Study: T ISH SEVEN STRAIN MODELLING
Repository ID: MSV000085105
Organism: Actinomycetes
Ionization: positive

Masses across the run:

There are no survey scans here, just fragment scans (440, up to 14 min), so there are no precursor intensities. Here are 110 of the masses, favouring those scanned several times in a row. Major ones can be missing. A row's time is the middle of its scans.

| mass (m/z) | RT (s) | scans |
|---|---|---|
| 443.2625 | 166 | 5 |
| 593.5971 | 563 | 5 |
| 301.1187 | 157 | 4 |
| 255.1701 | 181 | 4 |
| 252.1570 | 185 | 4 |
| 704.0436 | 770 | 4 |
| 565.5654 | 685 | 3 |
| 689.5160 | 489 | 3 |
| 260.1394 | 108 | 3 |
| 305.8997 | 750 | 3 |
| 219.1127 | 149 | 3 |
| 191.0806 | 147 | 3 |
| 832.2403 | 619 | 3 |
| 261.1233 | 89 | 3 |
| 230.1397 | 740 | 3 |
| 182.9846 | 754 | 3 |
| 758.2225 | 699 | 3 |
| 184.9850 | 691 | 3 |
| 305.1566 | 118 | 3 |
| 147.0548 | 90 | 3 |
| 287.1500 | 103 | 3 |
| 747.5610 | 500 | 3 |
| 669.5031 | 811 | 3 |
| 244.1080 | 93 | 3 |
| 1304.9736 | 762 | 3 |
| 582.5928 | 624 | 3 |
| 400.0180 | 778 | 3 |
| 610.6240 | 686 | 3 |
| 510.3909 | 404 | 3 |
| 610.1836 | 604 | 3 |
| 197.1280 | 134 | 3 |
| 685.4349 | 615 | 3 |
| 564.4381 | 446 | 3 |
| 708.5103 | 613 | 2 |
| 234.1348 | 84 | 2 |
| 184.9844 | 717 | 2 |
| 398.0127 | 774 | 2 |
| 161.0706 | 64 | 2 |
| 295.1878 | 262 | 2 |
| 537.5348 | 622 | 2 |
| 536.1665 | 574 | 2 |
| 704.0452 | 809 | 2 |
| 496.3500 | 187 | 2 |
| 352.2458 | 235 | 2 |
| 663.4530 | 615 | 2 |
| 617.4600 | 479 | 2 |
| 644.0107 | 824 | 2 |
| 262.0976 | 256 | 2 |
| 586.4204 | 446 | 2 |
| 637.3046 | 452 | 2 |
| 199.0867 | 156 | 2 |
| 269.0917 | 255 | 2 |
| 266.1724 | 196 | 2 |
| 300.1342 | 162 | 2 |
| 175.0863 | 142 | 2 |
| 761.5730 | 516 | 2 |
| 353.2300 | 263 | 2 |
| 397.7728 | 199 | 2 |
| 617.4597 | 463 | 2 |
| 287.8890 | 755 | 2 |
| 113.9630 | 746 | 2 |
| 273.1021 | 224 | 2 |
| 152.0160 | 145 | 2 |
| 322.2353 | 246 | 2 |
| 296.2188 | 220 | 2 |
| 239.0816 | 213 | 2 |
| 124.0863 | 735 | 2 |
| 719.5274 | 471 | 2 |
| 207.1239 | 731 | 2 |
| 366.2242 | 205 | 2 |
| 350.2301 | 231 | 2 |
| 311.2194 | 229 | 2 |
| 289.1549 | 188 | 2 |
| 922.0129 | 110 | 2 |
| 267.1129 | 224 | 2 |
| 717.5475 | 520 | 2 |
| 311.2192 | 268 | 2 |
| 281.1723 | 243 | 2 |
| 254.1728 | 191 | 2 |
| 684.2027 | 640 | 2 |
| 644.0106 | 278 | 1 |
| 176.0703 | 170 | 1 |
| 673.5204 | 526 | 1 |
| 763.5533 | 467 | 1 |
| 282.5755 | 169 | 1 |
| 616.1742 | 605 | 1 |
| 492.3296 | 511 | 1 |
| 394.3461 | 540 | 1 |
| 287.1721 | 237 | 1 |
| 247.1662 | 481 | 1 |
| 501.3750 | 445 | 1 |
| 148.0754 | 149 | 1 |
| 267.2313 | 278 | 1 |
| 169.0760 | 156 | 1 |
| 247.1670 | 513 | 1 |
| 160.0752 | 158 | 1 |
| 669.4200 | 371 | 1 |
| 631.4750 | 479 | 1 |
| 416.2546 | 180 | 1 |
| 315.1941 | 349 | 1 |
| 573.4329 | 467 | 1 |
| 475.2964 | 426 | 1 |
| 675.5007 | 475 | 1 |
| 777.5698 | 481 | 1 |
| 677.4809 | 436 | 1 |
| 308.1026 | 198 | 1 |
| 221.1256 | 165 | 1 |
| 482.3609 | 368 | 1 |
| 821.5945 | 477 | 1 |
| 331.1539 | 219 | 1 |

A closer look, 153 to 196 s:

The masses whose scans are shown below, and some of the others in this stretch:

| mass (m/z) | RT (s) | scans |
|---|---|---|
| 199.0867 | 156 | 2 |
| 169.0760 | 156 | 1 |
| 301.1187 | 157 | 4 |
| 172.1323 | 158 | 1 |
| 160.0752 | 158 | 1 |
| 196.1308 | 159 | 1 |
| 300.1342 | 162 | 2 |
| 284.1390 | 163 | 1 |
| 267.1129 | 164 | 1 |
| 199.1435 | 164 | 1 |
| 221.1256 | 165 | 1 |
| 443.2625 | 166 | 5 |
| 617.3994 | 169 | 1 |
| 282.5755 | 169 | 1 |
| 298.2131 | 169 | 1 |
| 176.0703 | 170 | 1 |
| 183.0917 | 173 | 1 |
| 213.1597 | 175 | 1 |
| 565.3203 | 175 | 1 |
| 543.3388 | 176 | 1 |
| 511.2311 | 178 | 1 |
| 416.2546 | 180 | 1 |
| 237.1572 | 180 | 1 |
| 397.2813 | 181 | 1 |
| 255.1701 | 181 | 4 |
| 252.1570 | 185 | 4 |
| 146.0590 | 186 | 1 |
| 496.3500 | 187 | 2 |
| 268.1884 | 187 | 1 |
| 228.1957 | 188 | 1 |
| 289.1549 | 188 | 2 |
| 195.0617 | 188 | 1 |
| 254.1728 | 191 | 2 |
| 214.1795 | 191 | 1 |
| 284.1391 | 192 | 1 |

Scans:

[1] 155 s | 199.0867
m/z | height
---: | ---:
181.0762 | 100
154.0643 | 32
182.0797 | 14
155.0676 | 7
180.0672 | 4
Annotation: Ion C12H11N2O+, likely [M+H]+ of C12H10N2O; structure open. Confidence 0.97.
Possible structures for C12H10N2O [M+H]+ (probability):
OCc1nccc2c1[nH]c1ccccc12 (19%)
9H-pyrido[3,4-b]indol-3-ylmethanol, OCc1cc2c(cn1)[nH]c1ccccc12 (12%)
none of these (69%)
Peaks:
154.0643 C11H8N+ loss of CH3NO
181.0762 C12H9N2+ loss of H2O

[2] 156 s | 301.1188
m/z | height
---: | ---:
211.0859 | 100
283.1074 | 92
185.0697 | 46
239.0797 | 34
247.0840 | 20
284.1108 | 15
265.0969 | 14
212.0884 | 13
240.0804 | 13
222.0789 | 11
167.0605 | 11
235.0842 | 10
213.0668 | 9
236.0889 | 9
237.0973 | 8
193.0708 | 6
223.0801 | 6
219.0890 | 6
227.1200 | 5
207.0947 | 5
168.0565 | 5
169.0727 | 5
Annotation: [M+H]+ of C16H16N2O4; best candidate, uncertain: 3,4,5-trihydroxy-1-(9H-pyrido[3,4-b]indol-1-yl)pentan-1-one, O=C(CC(O)C(O)CO)c1nccc2c1[nH]c1ccccc12. Confidence 0.52. Likely class: Harmala alkaloids.
Possible structures for C16H16N2O4 [M+H]+ (probability):
3,4,5-trihydroxy-1-(9H-pyrido[3,4-b]indol-1-yl)pentan-1-one, O=C(CC(O)C(O)CO)c1nccc2c1[nH]c1ccccc12 (52%)
none of these (48%)
Peaks:
167.0605 C11H7N2+
185.0697 C11H9N2O+
211.0859 C13H11N2O+ loss of C3H6O3
213.0668 C12H9N2O2+ loss of C4H8O2
235.0842 C15H11N2O+
239.0797 C14H11N2O2+ loss of C2H6O2
265.0969 C16H13N2O2+ loss of 2 H2O
283.1074 C16H15N2O3+ loss of H2O

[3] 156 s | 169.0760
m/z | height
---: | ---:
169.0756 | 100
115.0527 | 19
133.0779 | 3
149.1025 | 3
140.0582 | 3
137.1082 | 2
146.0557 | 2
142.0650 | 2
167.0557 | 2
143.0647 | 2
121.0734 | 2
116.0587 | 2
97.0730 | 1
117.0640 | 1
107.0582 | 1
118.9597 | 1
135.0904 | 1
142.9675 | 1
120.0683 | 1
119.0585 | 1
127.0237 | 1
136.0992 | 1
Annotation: Ion C11H9N2+, likely [M+H]+ of C11H8N2; structure open. Confidence 0.99.
Possible structures for C11H8N2 [M+H]+ (probability):
Norharman, c1ccc2c(c1)[nH]c1cnccc12 (10%)
Carboline, c1ccc2c(c1)[nH]c1ncccc12 (8%)
none of these (82%)
Peaks:
115.0527 C9H7+ loss of C2H2N2
142.0650 C10H8N+ loss of HCN
169.0756 precursor

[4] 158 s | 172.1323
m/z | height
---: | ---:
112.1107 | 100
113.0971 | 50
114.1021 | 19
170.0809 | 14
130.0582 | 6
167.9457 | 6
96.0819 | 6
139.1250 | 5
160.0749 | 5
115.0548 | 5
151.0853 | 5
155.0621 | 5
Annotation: Losses from the precursor: C2H4O2 to 112.1107. Candidate ion formulas, none certain: C9H18NO2+, score 0.57. The first would be C9H17NO2 as [M+H]+. If C9H18NO2+: peaks explained: 113.0971 C7H13O+, 112.1107 C7H14N+. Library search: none.

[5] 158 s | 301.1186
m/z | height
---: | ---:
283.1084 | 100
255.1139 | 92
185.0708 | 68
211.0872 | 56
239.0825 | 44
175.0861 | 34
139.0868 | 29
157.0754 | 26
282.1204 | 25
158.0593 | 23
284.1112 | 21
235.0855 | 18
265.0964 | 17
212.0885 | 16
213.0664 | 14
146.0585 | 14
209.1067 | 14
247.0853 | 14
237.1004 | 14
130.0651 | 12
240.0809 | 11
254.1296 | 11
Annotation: [M+H]+ of C16H16N2O4; best candidate, uncertain: 3,4,5-trihydroxy-1-(9H-pyrido[3,4-b]indol-1-yl)pentan-1-one, O=C(CC(O)C(O)CO)c1nccc2c1[nH]c1ccccc12. Confidence 0.51.
Possible structures for C16H16N2O4 [M+H]+ (probability):
3,4,5-trihydroxy-1-(9H-pyrido[3,4-b]indol-1-yl)pentan-1-one, O=C(CC(O)C(O)CO)c1nccc2c1[nH]c1ccccc12 (51%)
3,4,5-trihydroxy-2-(9H-pyrido[3,4-b]indol-1-yl)pentanal, O=CC(c1nccc2c1[nH]c1ccccc12)C(O)C(O)CO (4%)
none of these (45%)
Peaks:
130.0651 C9H8N+
139.0868 C7H11N2O+
146.0585 C9H8NO+
157.0754 C10H9N2+
158.0593 C10H8NO+
175.0861 C10H11N2O+
185.0708 C11H9N2O+
209.1067 C14H13N2+ loss of C2H4O4
211.0872 C13H11N2O+ loss of C3H6O3
213.0664 C12H9N2O2+ loss of C4H8O2
235.0855 C15H11N2O+
237.1004 C15H13N2O+ loss of CH2O2 + H2O
239.0825 C14H11N2O2+ loss of C2H6O2
247.0853 C16H11N2O+ loss of 3 H2O
255.1139 C15H15N2O2+ loss of CH2O2
265.0964 C16H13N2O2+ loss of 2 H2O
283.1084 C16H15N2O3+ loss of H2O

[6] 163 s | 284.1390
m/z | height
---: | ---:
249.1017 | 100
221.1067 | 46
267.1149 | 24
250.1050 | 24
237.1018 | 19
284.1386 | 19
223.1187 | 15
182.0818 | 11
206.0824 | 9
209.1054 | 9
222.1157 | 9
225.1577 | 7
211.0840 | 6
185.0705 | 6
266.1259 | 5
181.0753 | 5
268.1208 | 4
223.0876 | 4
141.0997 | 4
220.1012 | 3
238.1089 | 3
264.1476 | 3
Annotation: Ion C16H18N3O2+, likely [M+H]+ of C16H17N3O2; structure open. Confidence 0.91. Likely class: Harmala alkaloids.
Possible structures for C16H17N3O2 [M+H]+ (probability):
NC(=O)C(CCO)Cc1nccc2c1[nH]c1ccccc12 (in silico) (16%)
none of these (84%)
Peaks:
181.0753 C12H9N2+
185.0705 C11H9N2O+ loss of C5H9NO
209.1054 C14H13N2+ loss of C2H5NO2
221.1067 C15H13N2+ loss of CH5NO2
237.1018 C15H13N2O+ loss of CH5NO
249.1017 C16H13N2O+ loss of H2O + NH3
266.1259 C16H16N3O+ loss of H2O
284.1386 precursor

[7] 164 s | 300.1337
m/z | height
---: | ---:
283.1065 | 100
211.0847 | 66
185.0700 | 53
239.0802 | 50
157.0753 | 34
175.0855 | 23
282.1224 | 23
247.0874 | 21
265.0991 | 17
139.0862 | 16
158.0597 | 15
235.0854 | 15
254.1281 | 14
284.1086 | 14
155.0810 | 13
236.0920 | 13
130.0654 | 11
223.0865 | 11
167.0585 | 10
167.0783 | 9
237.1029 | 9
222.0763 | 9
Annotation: Ion C16H18N3O3+, likely [M+H]+ of C16H17N3O3; structure open. Confidence 0.98.
Possible structures for C16H17N3O3 [M+H]+ (probability):
O=C1C2CC3(O)c4ccccc4NC3N2C(=O)C2CCCN12 (49%)
none of these (51%)
Peaks:
130.0654 C9H8N+
139.0862 C7H11N2O+
155.0810 C7H11N2O2+
157.0753 C10H9N2+
158.0597 C10H8NO+
175.0855 C10H11N2O+
185.0700 C11H9N2O+
211.0847 C13H11N2O+ loss of C3H7NO2
223.0865 C14H11N2O+ loss of C2H7NO2
235.0854 C15H11N2O+
237.1029 C15H13N2O+ loss of CH5NO2
239.0802 C14H11N2O2+ loss of C2H7NO
247.0874 C16H11N2O+ loss of 2 H2O + NH3
254.1281 C15H16N3O+ loss of CH2O2
282.1224 C16H16N3O2+ loss of H2O
283.1065 C16H15N2O3+ loss of NH3

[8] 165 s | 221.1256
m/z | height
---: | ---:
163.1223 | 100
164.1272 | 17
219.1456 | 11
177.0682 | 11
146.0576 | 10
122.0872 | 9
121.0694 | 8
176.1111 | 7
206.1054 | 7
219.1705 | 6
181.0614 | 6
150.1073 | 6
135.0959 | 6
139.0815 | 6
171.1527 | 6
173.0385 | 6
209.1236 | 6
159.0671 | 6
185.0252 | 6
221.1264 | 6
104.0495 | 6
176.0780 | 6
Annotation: Ion C10H18N2NaO2+, likely [M+Na]+ of C10H18N2O2; structure open. Another ion of the same compound would help confirm this. Confidence 0.91.
Peaks:
104.0495 C7H6N+
146.0576 C7H9NNaO+ loss of C3H9NO
163.1223 C10H15N2+
221.1264 precursor

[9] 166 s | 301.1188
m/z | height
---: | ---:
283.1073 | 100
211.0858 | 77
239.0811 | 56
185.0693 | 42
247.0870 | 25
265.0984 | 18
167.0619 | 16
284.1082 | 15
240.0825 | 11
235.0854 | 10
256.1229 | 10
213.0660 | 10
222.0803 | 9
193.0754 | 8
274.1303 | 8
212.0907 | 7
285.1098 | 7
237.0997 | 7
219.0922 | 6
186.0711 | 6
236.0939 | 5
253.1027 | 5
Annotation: [M+H]+ of C16H16N2O4; best candidate, uncertain: 3,4,5-trihydroxy-1-(9H-pyrido[3,4-b]indol-1-yl)pentan-1-one, O=C(CC(O)C(O)CO)c1nccc2c1[nH]c1ccccc12. Confidence 0.61. Likely class: Harmala alkaloids.
Possible structures for C16H16N2O4 [M+H]+ (probability):
3,4,5-trihydroxy-1-(9H-pyrido[3,4-b]indol-1-yl)pentan-1-one, O=C(CC(O)C(O)CO)c1nccc2c1[nH]c1ccccc12 (61%)
3,4,5-trihydroxy-2-(9H-pyrido[3,4-b]indol-1-yl)pentanal, O=CC(c1nccc2c1[nH]c1ccccc12)C(O)C(O)CO (3%)
none of these (36%)
Peaks:
185.0693 C11H9N2O+
193.0754 C13H9N2+
211.0858 C13H11N2O+ loss of C3H6O3
213.0660 C12H9N2O2+ loss of C4H8O2
219.0922 C15H11N2+
235.0854 C15H11N2O+
239.0811 C14H11N2O2+ loss of C2H6O2
247.0870 C16H11N2O+ loss of 3 H2O
265.0984 C16H13N2O2+ loss of 2 H2O
283.1073 C16H15N2O3+ loss of H2O

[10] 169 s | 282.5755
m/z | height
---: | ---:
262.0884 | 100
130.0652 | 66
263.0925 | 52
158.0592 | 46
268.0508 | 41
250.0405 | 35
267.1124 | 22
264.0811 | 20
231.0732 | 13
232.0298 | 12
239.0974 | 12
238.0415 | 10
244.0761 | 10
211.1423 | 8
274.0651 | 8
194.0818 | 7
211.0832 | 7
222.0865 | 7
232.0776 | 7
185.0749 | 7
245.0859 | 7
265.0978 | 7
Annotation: Formula: undetermined. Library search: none.

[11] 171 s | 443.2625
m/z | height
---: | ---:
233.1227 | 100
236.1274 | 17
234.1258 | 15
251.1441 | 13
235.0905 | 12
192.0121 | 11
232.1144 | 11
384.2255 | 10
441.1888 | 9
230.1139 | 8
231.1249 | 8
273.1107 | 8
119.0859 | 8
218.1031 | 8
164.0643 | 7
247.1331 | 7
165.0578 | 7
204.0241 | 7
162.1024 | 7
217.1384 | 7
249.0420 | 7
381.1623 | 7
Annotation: The ion is C22H36N4NaO4+. This scan alone may not settle the call. Confidence 0.95.
Peaks:
119.0859 C9H11+
162.1024 C9H12N3+
236.1274 C13H18NO3+
247.1331 C15H19O3+

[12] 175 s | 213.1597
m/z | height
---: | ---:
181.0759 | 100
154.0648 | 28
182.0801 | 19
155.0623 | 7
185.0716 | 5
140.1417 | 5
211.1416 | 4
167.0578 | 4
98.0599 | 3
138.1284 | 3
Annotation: Ion formula probably C11H21N2O2+. Much of the strong signal is not assigned to this ion.

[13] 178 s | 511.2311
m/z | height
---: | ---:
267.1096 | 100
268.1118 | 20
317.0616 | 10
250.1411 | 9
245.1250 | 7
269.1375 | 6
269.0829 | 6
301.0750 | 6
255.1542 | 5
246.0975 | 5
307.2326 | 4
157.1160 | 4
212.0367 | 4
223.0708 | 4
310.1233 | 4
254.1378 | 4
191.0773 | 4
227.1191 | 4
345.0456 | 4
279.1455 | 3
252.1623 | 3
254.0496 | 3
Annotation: Likely cyclo(L-Phe-D-Pro), O=C1NC(Cc2ccccc2)C(=O)N2CCCC12 or a close isomer (C14H16N2O2, [2M+Na]+). Confidence 0.77. Likely class: Carboxylic acids and derivatives. Another ion of the same compound would help confirm this.
Peaks:
310.1233 C22H16NO+
317.0616 C15H10N4NaO3+

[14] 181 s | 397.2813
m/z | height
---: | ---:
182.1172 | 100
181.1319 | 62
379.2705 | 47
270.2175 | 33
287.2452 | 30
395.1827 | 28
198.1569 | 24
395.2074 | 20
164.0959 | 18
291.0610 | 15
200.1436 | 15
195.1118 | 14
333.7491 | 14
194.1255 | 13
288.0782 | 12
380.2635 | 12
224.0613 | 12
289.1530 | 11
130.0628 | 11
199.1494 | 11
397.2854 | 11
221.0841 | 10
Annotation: Ion formula probably C20H37N4O4+. Confidence 0.57.
Peaks:
181.1319 C10H17N2O+
182.1172 C10H16NO2+
195.1118 C10H15N2O2+
200.1436 C14H18N+
270.2175 C14H28N3O2+
379.2705 C20H35N4O3+ loss of H2O

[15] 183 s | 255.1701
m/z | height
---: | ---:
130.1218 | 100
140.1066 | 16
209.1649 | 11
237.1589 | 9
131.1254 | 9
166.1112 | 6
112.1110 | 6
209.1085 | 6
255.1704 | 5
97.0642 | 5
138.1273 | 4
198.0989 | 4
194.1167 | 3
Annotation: Ion C13H23N2O3+, likely [M+H]+ of C13H22N2O3; structure open. Confidence 0.87.
Possible structures for C13H22N2O3 [M+H]+ (probability):
CCC(C)C1C(=O)N2CCCC2C(=O)N1CCO (in silico) (9%)
CCC1(CC)C(=O)N2CCCC2C(=O)N1CCO (in silico) (3%)
CCC(C)C(O)CN1CC(=O)N2CCCC2C1=O (3%)
none of these (85%)
Peaks:
97.0642 C6H9O+
112.1110 C7H14N+
130.1218 C7H16NO+
138.1273 C9H16N+
140.1066 C8H14NO+
209.1649 C12H21N2O+ loss of CH2O2
237.1589 C13H21N2O2+ loss of H2O
255.1704 precursor

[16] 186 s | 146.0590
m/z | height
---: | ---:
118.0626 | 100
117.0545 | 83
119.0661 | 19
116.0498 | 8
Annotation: Small ions: 117.0545 C5H9O3+, 116.0498 C8H6N+. Formula: undetermined. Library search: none.

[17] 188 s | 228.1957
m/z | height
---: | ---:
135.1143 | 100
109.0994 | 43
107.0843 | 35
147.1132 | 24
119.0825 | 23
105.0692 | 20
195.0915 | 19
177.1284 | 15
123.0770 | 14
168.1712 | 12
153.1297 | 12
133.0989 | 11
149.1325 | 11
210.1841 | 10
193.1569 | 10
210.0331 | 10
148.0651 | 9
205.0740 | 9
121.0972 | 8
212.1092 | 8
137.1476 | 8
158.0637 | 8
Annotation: The ion is C13H26NO2+. Much of the strong signal is not assigned to this ion.

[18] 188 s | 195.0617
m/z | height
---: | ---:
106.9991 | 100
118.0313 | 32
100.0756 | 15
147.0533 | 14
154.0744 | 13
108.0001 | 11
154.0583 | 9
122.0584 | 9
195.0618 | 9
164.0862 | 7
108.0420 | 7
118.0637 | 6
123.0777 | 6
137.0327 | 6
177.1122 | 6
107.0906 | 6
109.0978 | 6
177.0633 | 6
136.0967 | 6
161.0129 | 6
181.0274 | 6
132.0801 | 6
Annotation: Formula: undetermined. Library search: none.

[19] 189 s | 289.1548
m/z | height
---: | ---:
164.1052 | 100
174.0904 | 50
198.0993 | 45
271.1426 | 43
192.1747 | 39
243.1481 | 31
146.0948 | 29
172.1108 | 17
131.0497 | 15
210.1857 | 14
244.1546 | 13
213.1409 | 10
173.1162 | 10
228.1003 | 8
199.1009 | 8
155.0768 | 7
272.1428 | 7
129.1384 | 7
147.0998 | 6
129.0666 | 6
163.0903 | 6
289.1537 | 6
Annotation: Ion C16H21N2O3+, likely [M+H]+ of C16H20N2O3; structure open. Confidence 0.84.
Possible structures for C16H20N2O3 [M+H]+ (probability):
O=C1C(Cc2ccccc2)N(CCO)C(=O)C2CCCN12 (in silico) (19%)
none of these (81%)
Peaks:
129.0666 C5H9N2O2+
131.0497 C9H7O+
146.0948 C10H12N+
164.1052 C10H14NO+
172.1108 C12H14N+
173.1162 C9H17O3+
174.0904 C11H12NO+
228.1003 C14H14NO2+ loss of C2H7NO
243.1481 C15H19N2O+ loss of CH2O2
271.1426 C16H19N2O2+ loss of H2O
289.1537 precursor

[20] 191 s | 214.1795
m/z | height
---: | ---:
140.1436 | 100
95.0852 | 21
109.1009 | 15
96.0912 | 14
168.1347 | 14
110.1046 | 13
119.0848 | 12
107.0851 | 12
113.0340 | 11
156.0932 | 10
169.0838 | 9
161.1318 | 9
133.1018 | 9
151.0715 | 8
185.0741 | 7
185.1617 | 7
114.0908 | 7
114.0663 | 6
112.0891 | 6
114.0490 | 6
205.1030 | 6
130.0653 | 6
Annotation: Ion C12H24NO2+, likely [M+H]+ of C12H23NO2; structure open. Confidence 0.82.
Peaks:
95.0852 C7H11+
107.0851 C8H11+
109.1009 C8H13+
114.0908 C6H12NO+
119.0848 C9H11+
133.1018 C10H13+
140.1436 C9H18N+ loss of C3H6O2
161.1318 C12H17+ loss of 2 H2O + NH3

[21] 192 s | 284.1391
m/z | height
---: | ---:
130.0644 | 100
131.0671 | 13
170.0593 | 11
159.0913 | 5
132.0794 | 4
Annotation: [M+H]+, C16H17N3O2, O=C1NC(Cc2c[nH]c3ccccc23)C(=O)N2CCCC12, cyclo(L-Trp-L-Pro) [level 2]. Belongs to Organic acids and derivatives / Carboxylic acids and derivatives.
Peaks:
130.0644 C9H8N+ indolylmethyl (quinolinium)
132.0794 C9H10N+ (piece *Cc1c[nH]c2ccccc12)
159.0913 C10H11N2+ tryptophan immonium
170.0593 C11H8NO+

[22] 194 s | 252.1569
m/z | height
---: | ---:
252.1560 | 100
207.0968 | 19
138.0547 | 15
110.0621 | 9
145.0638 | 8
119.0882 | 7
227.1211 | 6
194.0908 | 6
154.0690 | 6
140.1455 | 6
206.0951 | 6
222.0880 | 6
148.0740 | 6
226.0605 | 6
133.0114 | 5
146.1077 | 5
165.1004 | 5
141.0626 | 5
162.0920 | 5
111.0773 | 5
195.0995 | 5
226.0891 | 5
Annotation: Formula: undetermined. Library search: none.

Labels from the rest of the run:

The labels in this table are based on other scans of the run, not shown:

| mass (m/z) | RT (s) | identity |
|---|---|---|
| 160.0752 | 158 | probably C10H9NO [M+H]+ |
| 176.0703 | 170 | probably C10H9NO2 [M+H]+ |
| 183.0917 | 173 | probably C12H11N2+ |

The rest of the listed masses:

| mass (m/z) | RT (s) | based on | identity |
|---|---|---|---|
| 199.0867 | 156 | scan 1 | probably C12H10N2O [M+H]+ |
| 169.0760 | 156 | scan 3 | probably C11H8N2 [M+H]+ |
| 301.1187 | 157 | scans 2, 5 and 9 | tentatively 3,4,5-trihydroxy-1-(9H-pyrido[3,4-b]indol-1-yl)pentan-1-one, C16H16N2O4 [M+H]+ |
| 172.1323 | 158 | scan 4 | not assigned |
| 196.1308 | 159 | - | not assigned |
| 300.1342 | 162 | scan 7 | probably C16H17N3O3 [M+H]+ |
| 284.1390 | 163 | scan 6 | probably C16H17N3O2 [M+H]+ |
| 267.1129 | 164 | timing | probably [M+H-NH3]+ of the molecule that gives 284.1390 (C16H17N3O2) |
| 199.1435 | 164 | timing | probably [M+H]+ of the molecule that gives 221.1256 (C10H18N2O2) |
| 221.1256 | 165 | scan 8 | probably C10H18N2O2 [M+Na]+ |
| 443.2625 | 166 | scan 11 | probably C22H36N4NaO4+ |
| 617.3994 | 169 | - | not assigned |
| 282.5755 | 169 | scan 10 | not assigned |
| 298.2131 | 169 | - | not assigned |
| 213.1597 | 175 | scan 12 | tentatively C11H21N2O2+ (the spectrum may be mixed) |
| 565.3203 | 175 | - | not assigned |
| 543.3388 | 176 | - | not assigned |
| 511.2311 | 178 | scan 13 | likely cyclo(L-Phe-D-Pro) or an isomer, C14H16N2O2 [2M+Na]+ |
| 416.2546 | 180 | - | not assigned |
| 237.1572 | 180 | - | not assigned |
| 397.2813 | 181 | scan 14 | tentatively C20H37N4O4+ |
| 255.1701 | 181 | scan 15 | probably C13H22N2O3 [M+H]+ |
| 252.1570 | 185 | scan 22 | not assigned |
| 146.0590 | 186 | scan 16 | not assigned |
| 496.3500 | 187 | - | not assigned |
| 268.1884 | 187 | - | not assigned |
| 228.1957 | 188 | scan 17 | probably C13H26NO2+ (the spectrum may be mixed) |
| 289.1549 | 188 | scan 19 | probably C16H20N2O3 [M+H]+ |
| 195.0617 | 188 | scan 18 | not assigned |
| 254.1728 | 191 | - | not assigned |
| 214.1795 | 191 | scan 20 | probably C12H23NO2 [M+H]+ |
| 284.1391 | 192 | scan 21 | putatively cyclo(L-Trp-L-Pro), C16H17N3O2 [M+H]+ |

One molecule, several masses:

- At 163 s, 2 masses probably come from one molecule, C16H17N3O2: 284.1390 [M+H]+ and 267.1129 [M+H-NH3]+.
- At 165 s, 2 masses probably come from one molecule, C10H18N2O2: 221.1256 [M+Na]+ and 199.1435 [M+H]+.